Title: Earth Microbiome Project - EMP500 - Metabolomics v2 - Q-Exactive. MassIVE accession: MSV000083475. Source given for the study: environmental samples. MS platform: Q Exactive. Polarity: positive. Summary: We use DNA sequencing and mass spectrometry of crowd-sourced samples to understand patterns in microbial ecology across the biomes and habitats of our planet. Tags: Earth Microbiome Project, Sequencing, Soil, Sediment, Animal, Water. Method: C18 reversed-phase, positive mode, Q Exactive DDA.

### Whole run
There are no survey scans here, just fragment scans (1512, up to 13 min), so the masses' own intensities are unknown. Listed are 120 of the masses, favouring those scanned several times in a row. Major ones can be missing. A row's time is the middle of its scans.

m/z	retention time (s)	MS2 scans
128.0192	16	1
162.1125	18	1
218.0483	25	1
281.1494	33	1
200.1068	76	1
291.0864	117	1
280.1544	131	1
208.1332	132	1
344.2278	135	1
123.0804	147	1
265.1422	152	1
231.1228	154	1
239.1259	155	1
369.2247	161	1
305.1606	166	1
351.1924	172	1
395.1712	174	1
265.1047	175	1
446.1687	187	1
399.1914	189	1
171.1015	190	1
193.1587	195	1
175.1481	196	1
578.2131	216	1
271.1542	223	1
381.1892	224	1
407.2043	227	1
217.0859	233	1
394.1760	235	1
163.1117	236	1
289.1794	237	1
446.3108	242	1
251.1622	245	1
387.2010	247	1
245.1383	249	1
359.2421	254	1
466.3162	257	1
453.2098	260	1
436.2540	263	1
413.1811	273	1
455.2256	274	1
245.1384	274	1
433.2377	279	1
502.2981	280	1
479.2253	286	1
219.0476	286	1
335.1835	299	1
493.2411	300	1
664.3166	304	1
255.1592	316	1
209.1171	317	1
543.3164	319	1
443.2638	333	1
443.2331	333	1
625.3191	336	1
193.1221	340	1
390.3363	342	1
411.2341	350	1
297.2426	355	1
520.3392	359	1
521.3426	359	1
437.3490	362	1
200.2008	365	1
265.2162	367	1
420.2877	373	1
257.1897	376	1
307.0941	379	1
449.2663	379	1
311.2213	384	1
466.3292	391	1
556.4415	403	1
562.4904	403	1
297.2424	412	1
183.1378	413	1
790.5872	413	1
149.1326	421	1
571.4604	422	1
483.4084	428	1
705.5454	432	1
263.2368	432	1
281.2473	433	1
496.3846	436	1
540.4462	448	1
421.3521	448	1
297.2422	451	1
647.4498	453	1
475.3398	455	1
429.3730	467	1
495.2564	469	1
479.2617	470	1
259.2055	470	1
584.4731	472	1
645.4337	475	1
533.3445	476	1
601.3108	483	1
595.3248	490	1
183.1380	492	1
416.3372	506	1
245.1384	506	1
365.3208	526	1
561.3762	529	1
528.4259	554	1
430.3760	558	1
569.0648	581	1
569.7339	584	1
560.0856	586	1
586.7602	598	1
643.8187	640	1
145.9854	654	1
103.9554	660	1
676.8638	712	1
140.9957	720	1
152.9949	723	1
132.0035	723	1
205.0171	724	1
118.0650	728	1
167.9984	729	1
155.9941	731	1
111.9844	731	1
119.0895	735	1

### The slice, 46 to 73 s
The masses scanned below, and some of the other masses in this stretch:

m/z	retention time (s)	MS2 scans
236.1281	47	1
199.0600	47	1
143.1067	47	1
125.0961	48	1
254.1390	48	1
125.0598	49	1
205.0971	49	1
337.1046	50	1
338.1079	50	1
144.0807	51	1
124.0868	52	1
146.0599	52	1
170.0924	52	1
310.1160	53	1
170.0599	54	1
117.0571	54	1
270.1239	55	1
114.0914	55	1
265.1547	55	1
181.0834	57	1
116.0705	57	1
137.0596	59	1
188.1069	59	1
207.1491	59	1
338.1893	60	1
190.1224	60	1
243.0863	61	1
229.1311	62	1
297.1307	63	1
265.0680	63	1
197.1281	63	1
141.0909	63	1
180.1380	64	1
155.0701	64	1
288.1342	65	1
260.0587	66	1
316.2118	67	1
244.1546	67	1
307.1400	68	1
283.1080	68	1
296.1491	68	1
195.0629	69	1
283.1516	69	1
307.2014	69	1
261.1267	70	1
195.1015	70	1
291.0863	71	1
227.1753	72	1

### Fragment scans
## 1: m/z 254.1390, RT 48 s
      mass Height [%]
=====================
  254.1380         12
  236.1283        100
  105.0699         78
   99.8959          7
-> Best ion formula, uncertain: C13H20NO4+. (p = 0.59).
Peak formulas, by exact mass: 105.0699 C8H9+ (loss of C5H11NO4); 236.1283 C13H18NO3+ (loss of H2O); 254.1380 C13H20NO4+ (precursor)

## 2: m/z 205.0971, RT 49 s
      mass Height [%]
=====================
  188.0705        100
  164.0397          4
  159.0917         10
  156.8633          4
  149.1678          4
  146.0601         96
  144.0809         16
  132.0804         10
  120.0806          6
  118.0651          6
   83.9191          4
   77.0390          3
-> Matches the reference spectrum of Tryptophan. Formula C11H12N2O2, ion [M+H]+, structure NC(Cc1c[nH]c2ccccc12)C(=O)O. Alternative with the same formula: O=C(O)CNCc1c[nH]c2ccccc12.
Peak formulas, by exact mass: 118.0651 C8H8N+ (loss of C3H5NO2); 132.0804 C9H10N+ (loss of C2H3NO2); 144.0809 C10H10N+ (loss of CH3NO2); 146.0601 C9H8NO+ (loss of C2H5NO); 159.0917 C10H11N2+ (loss of CH2O2); 188.0705 C11H10NO2+ (loss of NH3)

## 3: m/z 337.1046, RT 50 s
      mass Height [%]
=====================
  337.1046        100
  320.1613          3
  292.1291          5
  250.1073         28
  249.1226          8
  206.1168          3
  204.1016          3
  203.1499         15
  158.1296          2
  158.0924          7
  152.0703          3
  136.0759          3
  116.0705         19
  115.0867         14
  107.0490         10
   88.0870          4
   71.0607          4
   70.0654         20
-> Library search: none. No formula scored well. Small ions: 158.0924 C6H12N3O2+, 152.0703 C8H10NO2+, 136.0759 C8H10NO+, 116.0705 C5H10NO2+, 115.0867 C5H11N2O+, 107.0490 C7H7O+, 88.0870 C3H10N3+, 71.0607 C3H7N2+, 70.0654 C4H8N+.

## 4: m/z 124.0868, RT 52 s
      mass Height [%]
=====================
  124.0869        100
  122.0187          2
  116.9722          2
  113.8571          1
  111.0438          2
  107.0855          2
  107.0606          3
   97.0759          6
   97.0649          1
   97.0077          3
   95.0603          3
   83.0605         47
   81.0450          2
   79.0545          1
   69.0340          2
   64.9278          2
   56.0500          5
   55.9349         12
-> The ion is C6H10N3+. (p = 0.98).
Peak formulas, by exact mass: 56.0500 C3H6N+ (loss of C3H4N2); 81.0450 C4H5N2+ (loss of C2H5N); 83.0605 C4H7N2+ (loss of C2H3N); 95.0603 C5H7N2+ (loss of CH3N); 97.0759 C5H9N2+ (loss of HCN); 107.0606 C6H7N2+ (loss of NH3); 124.0869 C6H10N3+ (precursor)

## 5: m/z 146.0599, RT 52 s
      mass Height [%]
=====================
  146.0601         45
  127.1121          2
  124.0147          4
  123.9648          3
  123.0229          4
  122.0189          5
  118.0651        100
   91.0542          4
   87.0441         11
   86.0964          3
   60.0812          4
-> The ion is C9H8NO+. (p = 0.98). Likely class: Indoles and derivatives. This scan alone may not settle the call.
Peak formulas, by exact mass: 91.0542 C7H7+ (loss of C2HNO); 118.0651 C8H8N+ (loss of CO); 146.0601 C9H8NO+ (precursor)

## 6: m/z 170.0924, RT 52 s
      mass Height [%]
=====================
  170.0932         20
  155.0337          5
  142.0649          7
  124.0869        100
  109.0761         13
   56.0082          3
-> Ion C7H12N3O2+, likely [M+H]+ of C7H11N3O2; structure open. (p = 0.99).
Peak formulas, by exact mass: 109.0761 C6H9N2+ (loss of CH3NO2); 124.0869 C6H10N3+ (loss of CH2O2); 170.0932 C7H12N3O2+ (precursor)

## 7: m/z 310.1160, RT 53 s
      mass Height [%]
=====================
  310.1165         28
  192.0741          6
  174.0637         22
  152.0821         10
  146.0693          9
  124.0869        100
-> Ion C15H17N3NaO3+, likely [M+Na]+ of C15H17N3O3; structure open. (p = 0.90). Likely class: Carboxylic acids and derivatives. This ion alone may not settle the call.
Peak formulas, by exact mass: 124.0869 C6H10N3+ (loss of C9H7NaO3); 146.0693 C6H9N3Na+ (loss of C9H8O3); 152.0821 C7H10N3O+ (loss of C8H7NaO2); 174.0637 C7H9N3NaO+ (loss of C8H8O2); 192.0741 C7H11N3NaO2+ (loss of C8H6O); 310.1165 C15H17N3NaO3+ (precursor)

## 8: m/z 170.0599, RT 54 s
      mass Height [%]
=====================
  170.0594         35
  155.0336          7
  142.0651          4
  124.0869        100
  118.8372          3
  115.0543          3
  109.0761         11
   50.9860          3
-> The ion is C11H8NO+. This scan alone may not settle the call. Much of the strong signal is not assigned to this ion.

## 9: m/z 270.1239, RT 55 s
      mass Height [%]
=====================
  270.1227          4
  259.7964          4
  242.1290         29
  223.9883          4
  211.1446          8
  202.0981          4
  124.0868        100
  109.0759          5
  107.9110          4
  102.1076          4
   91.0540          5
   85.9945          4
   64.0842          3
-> Best ion formula, uncertain: C15H16N3O2+. This ion alone may not settle the call. (p = 0.62).
Peak formulas, by exact mass: 91.0540 C7H7+ (loss of C8H9N3O2); 109.0759 C6H9N2+ (loss of C9H7NO2); 124.0868 C6H10N3+ (loss of C9H6O2); 202.0981 C11H12N3O+ (loss of C4H4O); 242.1290 C14H16N3O+ (loss of CO); 270.1227 C15H16N3O2+ (precursor)

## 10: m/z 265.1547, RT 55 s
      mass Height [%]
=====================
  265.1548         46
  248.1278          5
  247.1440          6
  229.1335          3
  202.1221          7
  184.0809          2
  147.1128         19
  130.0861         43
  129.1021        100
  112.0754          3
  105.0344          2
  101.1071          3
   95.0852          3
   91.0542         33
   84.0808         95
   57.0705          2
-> Ion C14H21N2O3+, likely [M+H]+ of C14H20N2O3; structure open. (p = 0.98). Likely class: Carboxylic acids and derivatives.
Candidates for C14H20N2O3 [M+H]+, with the chance of each: 6-amino-2-[(2-phenylacetyl)amino]hexanoic acid, NCCCCC(NC(=O)Cc1ccccc1)C(=O)O (in silico): 0.12; something else: 0.88
Peak formulas, by exact mass: 84.0808 C5H10N+ (loss of C9H11NO3); 91.0542 C7H7+ (loss of C7H14N2O3); 129.1021 C6H13N2O+ (loss of C8H8O2); 130.0861 C6H12NO2+ (loss of C8H9NO); 147.1128 C6H15N2O2+ (loss of C8H6O); 202.1221 C13H16NO+ (loss of CH5NO2); 247.1440 C14H19N2O2+ (loss of H2O); 248.1278 C14H18NO3+ (loss of NH3); 265.1548 C14H21N2O3+ (precursor)

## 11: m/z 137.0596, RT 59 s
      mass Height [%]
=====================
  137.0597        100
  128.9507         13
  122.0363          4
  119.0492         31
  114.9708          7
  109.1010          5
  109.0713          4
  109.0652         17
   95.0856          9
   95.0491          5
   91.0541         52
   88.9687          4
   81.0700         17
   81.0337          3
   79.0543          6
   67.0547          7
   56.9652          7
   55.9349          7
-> Ion C8H9O2+, likely [M+H]+ of C8H8O2; structure open. (p = 0.77).
Candidates for C8H8O2 [M+H]+, with the chance of each: 4-ethylcyclohexa-3,5-diene-1,2-dione, CCC1=CC(=O)C(=O)C=C1: 0.05; 3-ethylcyclohexa-3,5-diene-1,2-dione, CCC1=CC=CC(=O)C1=O: 0.05; 2,6-Dimethylbenzoquinone, CC1=CC(=O)C=C(C)C1=O: 0.04; something else: 0.86
Peak formulas, by exact mass: 67.0547 C5H7+ (loss of C3H2O2); 79.0543 C6H7+ (loss of C2H2O2); 81.0337 C5H5O+ (loss of C3H4O); 81.0700 C6H9+ (loss of C2O2); 91.0541 C7H7+ (loss of CH2O2); 95.0491 C6H7O+ (loss of C2H2O); 109.0652 C7H9O+ (loss of CO); 119.0492 C8H7O+ (loss of H2O); 137.0597 C8H9O2+ (precursor)

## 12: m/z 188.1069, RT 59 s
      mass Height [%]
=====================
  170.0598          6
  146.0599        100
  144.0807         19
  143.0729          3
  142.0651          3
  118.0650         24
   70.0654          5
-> The ion is C12H14NO+. (p = 0.99).
Candidates for C12H13NO [M+H]+, with the chance of each: 1-propan-2-ylindole-3-carbaldehyde, CC(C)n1cc(C=O)c2ccccc21: 0.10; something else: 0.90
Peak formulas, by exact mass: 70.0654 C4H8N+ (loss of C8H6O); 118.0650 C8H8N+ (loss of C4H6O); 144.0807 C10H10N+ (loss of C2H4O); 146.0599 C9H8NO+ (loss of C3H6)

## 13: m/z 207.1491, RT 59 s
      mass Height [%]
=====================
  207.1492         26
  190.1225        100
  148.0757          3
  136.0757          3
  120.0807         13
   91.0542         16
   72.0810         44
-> Ion C12H19N2O+, likely [M+H]+ of C12H18N2O; structure open. (p = 1.00).
Candidates for C12H18N2O [M+H]+, with the chance of each: N-(4-aminobutyl)-2-phenylacetamide, NCCCCNC(=O)Cc1ccccc1 (in silico): 0.22; something else: 0.78
Peak formulas, by exact mass: 72.0810 C4H10N+ (loss of C8H9NO); 91.0542 C7H7+ (loss of C5H12N2O); 120.0807 C8H10N+ (loss of C4H9NO); 190.1225 C12H16NO+ (loss of NH3); 207.1492 C12H19N2O+ (precursor)

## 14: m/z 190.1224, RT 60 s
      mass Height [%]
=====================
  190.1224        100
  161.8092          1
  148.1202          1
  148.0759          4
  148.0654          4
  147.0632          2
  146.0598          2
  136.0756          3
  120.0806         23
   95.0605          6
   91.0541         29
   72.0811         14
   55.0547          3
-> Elutes with scan 13, and the two masses fit one molecule, C12H18N2O, as [M+H]+ there and [M+H-NH3]+ here. The ion is then C12H16NO+.
Peak formulas, by exact mass: 55.0547 C4H7+ (loss of C8H9NO); 72.0811 C4H10N+ (loss of C8H6O); 91.0541 C7H7+ (loss of C5H9NO); 120.0806 C8H10N+ (loss of C4H6O); 136.0756 C8H10NO+ (loss of C4H6); 146.0598 C9H8NO+ (loss of C3H8); 148.0759 C9H10NO+ (loss of C3H6); 190.1224 C12H16NO+ (precursor)

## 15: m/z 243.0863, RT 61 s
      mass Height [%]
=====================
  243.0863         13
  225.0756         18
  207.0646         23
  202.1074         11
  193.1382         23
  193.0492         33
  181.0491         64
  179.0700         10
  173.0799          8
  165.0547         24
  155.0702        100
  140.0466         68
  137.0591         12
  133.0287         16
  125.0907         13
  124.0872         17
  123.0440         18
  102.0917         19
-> Ion C11H15O6+, likely [M+H]+ of C11H14O6; structure open. (p = 0.95).
Candidates for C11H14O6 [M+H]+, with the chance of each: 2,3-dihydroxy-1-(4-hydroxy-3,5-dimethoxyphenyl)propan-1-one, COc1cc(C(=O)C(O)CO)cc(OC)c1O: 0.48; methyl 2-hydroxy-2-(4-hydroxy-3,5-dimethoxyphenyl)acetate, COC(=O)C(O)c1cc(OC)c(O)c(OC)c1: 0.04; something else: 0.48
Peak formulas, by exact mass: 123.0440 C7H7O2+ (loss of C4H8O4); 133.0287 C8H5O2+; 137.0591 C8H9O2+ (loss of C3H6O4); 140.0466 C7H8O3+•; 155.0702 C8H11O3+ (loss of C3H4O3); 165.0547 C9H9O3+ (loss of C2H6O3); 173.0799 C8H13O4+ (loss of C3H2O2); 179.0700 C10H11O3+ (loss of CH2O2 + H2O); 181.0491 C9H9O4+ (loss of C2H6O2); 193.0492 C10H9O4+; 207.0646 C11H11O4+ (loss of 2 H2O); 225.0756 C11H13O5+ (loss of H2O); 243.0863 C11H15O6+ (precursor)

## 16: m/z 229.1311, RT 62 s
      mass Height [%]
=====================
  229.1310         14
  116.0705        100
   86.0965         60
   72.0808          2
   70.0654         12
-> Appears at about the same time as scan 13, and together they fit one molecule, C12H18N2O, as [M+H]+ there and [M+Na]+ here. That would make the ion C12H18N2NaO+.

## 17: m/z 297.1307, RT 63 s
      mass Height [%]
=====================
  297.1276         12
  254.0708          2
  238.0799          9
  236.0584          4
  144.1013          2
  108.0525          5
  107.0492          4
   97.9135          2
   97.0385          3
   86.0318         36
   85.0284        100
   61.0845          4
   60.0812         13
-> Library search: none. No formula scored well. Small ions: 85.0284 C4H5O2+, 60.0812 C3H10N+.

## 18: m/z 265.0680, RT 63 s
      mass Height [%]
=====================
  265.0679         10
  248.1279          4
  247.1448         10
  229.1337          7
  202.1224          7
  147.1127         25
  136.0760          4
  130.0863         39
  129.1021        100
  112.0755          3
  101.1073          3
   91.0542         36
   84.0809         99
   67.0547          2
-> Comes out with scan 15, and together they fit one molecule, C11H14O6, as [M+H]+ there and [M+Na]+ here. Going by this scan only: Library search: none. Ranked ion formulas (unconfirmed): C9H17N2O3S2+, score 0.37. Small ions: 130.0863 C6H12NO2+, 129.1021 C6H13N2O+, 91.0542 C7H7+, 84.0809 C5H10N+.

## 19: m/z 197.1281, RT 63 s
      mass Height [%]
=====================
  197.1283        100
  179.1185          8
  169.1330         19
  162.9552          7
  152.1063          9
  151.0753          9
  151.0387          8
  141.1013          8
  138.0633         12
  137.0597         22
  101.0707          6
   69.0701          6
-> Best ion formula, uncertain: C10H17N2O2+. (p = 0.52).
Peak formulas, by exact mass: 69.0701 C5H9+ (loss of C5H8N2O2); 101.0707 C4H9N2O+ (loss of C6H8O); 137.0597 C8H9O2+ (loss of C2H8N2); 141.1013 C7H13N2O+ (loss of C3H4O); 151.0753 C9H11O2+ (loss of CH6N2); 152.1063 C9H14NO+ (loss of CH3NO); 169.1330 C9H17N2O+ (loss of CO); 179.1185 C10H15N2O+ (loss of H2O); 197.1283 C10H17N2O2+ (precursor)

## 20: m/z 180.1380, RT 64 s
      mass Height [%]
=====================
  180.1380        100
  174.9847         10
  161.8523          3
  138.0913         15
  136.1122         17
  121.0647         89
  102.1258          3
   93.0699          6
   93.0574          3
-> The ion is C11H18NO+. (p = 0.99).
Peak formulas, by exact mass: 93.0699 C7H9+ (loss of C4H9NO); 121.0647 C8H9O+ (loss of C3H9N); 136.1122 C9H14N+ (loss of C2H4O); 138.0913 C8H12NO+ (loss of C3H6); 180.1380 C11H18NO+ (precursor)

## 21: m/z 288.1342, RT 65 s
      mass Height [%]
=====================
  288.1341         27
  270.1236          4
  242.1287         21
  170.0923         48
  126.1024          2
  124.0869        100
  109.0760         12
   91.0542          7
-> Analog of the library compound (O=C(Cc1ccccc1)NC(Cc1cnc[nH]1)C(=O)O); mass difference +14.0157, +CH2. Formula C15H17N3O3, [M+H]+. Most simply one more CH2 (methylated form or homolog), position undetermined.
Peak formulas, by exact mass: 91.0542 C7H7+ (loss of C8H11N3O3); 109.0760 C6H9N2+ (loss of C9H9NO3); 124.0869 C6H10N3+ (loss of C9H8O3); 126.1024 C6H12N3+ (loss of C9H6O3); 170.0923 C7H12N3O2+ (loss of C8H6O); 242.1287 C14H16N3O+ (loss of CH2O2); 270.1236 C15H16N3O2+ (loss of H2O); 288.1341 C15H18N3O3+ (precursor)

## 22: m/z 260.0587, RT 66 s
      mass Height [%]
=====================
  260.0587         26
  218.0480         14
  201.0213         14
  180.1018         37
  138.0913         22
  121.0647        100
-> Likely [4-(2-acetamidoethyl)phenyl] hydrogen sulfate, CC(=O)NCCc1ccc(OS(=O)(=O)O)cc1 (C10H13NO5S, [M+H]+). (p = 0.74). Likely class: Organic sulfuric acids and derivatives.
Candidates for C10H13NO5S [M+H]+, with the chance of each: [4-(2-acetamidoethyl)phenyl] hydrogen sulfate, CC(=O)NCCc1ccc(OS(=O)(=O)O)cc1: 0.74; something else: 0.26
Peak formulas, by exact mass: 121.0647 C8H9O+ (loss of C2H5NO4S); 138.0913 C8H12NO+ (loss of C2H2O4S); 180.1018 C10H14NO2+ (loss of SO3); 201.0213 C8H9O4S+ (loss of C2H5NO); 218.0480 C8H12NO4S+ (loss of C2H2O); 260.0587 C10H14NO5S+ (precursor)

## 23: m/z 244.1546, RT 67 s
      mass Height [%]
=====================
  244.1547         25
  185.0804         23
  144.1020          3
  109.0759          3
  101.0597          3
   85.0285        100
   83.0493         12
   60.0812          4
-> CAR 5:1, C12H22NO4, [M]+ (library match).
Peak formulas, by exact mass: 60.0812 C3H10N+ (loss of C9H12O4); 83.0493 C5H7O+ (loss of C7H15NO3); 85.0285 C4H5O2+ (loss of C8H17NO2); 101.0597 C5H9O2+ (loss of C7H13NO2); 144.1020 C7H14NO2+ (loss of C5H8O2); 185.0804 C9H13O4+ (loss of C3H9N); 244.1547 C12H22NO4+ (precursor)

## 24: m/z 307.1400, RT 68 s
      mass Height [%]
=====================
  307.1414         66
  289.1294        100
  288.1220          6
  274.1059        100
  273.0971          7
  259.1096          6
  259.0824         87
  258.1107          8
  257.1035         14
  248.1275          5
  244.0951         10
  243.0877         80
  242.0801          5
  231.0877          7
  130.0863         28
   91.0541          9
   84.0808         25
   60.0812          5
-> Ion C14H19N4O4+, likely [M+H]+ of C14H18N4O4; structure open. (p = 0.96).
Candidates for C14H18N4O4 [M+H]+, with the chance of each: Trimethoprim impurity c, COc1cc(C(O)c2cnc(N)nc2N)cc(OC)c1OC: 0.36; COc1cc(Cc2cnc(=N)n(O)c2N)cc(OC)c1OC: 0.04; something else: 0.60
Peak formulas, by exact mass: 60.0812 C3H10N+; 84.0808 C5H10N+; 91.0541 C7H7+; 130.0863 C6H12NO2+ (loss of C8H7N3O2); 231.0877 C11H11N4O2+ (loss of C3H8O2); 243.0877 C12H11N4O2+; 244.0951 C12H12N4O2+•; 257.1035 C13H13N4O2+; 259.0824 C12H11N4O3+; 274.1059 C13H14N4O3+•; 289.1294 C14H17N4O3+ (loss of H2O); 307.1414 C14H19N4O4+ (precursor)

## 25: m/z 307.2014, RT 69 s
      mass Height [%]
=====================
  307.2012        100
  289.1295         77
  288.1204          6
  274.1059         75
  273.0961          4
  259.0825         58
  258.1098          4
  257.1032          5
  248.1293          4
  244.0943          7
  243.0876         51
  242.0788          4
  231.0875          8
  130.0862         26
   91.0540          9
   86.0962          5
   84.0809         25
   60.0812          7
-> Best ion formula, uncertain: C17H27N2O3+. This scan alone may not settle the call. Much of the strong signal is not assigned to this ion.

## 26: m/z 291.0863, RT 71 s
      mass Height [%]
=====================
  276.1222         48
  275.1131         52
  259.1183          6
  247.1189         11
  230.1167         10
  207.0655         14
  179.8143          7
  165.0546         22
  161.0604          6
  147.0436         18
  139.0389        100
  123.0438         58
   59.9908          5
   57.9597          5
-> Likely epicatechin, Oc1cc(O)c2c(c1)OC(c1ccc(O)c(O)c1)C(O)C2 (C15H14O6, [M+H]+). (p = 0.79).
Candidates for C15H14O6 [M+H]+, with the chance of each: epicatechin, Oc1cc(O)c2c(c1)OC(c1ccc(O)c(O)c1)C(O)C2: 0.79; something else: 0.21
Peak formulas, by exact mass: 123.0438 C7H7O2+ (loss of C8H8O4); 139.0389 C7H7O3+ (loss of C8H8O3); 147.0436 C9H7O2+ (loss of C6H8O4); 161.0604 C10H9O2+ (loss of C5H6O4); 165.0546 C9H9O3+ (loss of C6H6O3); 207.0655 C11H11O4+ (loss of C4H4O2)

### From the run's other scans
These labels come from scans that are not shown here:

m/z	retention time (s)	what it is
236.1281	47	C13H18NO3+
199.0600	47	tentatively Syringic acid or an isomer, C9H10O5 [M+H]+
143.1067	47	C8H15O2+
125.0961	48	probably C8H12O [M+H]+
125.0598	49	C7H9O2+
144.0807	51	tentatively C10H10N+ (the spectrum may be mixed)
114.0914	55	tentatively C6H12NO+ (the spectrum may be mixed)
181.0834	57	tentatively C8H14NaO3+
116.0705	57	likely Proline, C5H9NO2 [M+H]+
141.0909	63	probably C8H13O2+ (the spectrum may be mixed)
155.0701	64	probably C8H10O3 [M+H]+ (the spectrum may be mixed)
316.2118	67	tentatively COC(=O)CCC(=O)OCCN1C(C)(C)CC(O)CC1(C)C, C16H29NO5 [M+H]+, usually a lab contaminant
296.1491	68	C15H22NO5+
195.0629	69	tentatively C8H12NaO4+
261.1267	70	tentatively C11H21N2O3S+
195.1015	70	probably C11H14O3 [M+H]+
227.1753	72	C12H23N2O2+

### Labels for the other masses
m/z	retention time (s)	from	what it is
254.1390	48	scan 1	tentatively C13H20NO4+
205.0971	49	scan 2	putatively Tryptophan or an isomer, C11H12N2O2 [M+H]+
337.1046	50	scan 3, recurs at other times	unknown (perhaps background, or a peak's tail)
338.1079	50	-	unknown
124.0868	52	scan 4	C6H10N3+
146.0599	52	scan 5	probably C9H8NO+
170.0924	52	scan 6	probably C7H11N3O2 [M+H]+
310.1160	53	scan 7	probably C15H17N3O3 [M+Na]+
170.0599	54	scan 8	probably C11H8NO+ (the spectrum may be mixed)
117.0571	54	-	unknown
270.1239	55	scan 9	tentatively C15H16N3O2+
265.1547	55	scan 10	probably C14H20N2O3 [M+H]+
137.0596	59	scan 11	probably C8H8O2 [M+H]+
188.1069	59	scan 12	C12H14NO+
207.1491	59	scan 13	probably C12H18N2O [M+H]+
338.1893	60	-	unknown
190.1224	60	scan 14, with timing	probably [M+H-NH3]+ of the molecule that gives 207.1491 (C12H18N2O)
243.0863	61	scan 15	probably C11H14O6 [M+H]+
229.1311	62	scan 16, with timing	probably [M+Na]+ of the molecule that gives 207.1491 (C12H18N2O)
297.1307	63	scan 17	unknown
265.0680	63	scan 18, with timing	probably [M+Na]+ of the molecule that gives 243.0863 (C11H14O6)
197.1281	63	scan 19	tentatively C10H17N2O2+
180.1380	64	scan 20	C11H18NO+
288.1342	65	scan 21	probably C15H17N3O3 [M+H]+
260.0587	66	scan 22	likely [4-(2-acetamidoethyl)phenyl] hydrogen sulfate, C10H13NO5S [M+H]+
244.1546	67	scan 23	putatively CAR 5:1, C12H22NO4 [M]+
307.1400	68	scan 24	probably C14H18N4O4 [M+H]+
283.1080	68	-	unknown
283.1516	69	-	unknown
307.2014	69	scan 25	tentatively C17H27N2O3+ (the spectrum may be mixed)
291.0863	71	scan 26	likely epicatechin, C15H14O6 [M+H]+

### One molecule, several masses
- At 59 s, 3 masses probably come from one molecule, C12H18N2O: 207.1491 [M+H]+, 229.1311 [M+Na]+ and 190.1224 [M+H-NH3]+.
- At 61 s, 2 masses probably come from one molecule, C11H14O6: 243.0863 [M+H]+ and 265.0680 [M+Na]+.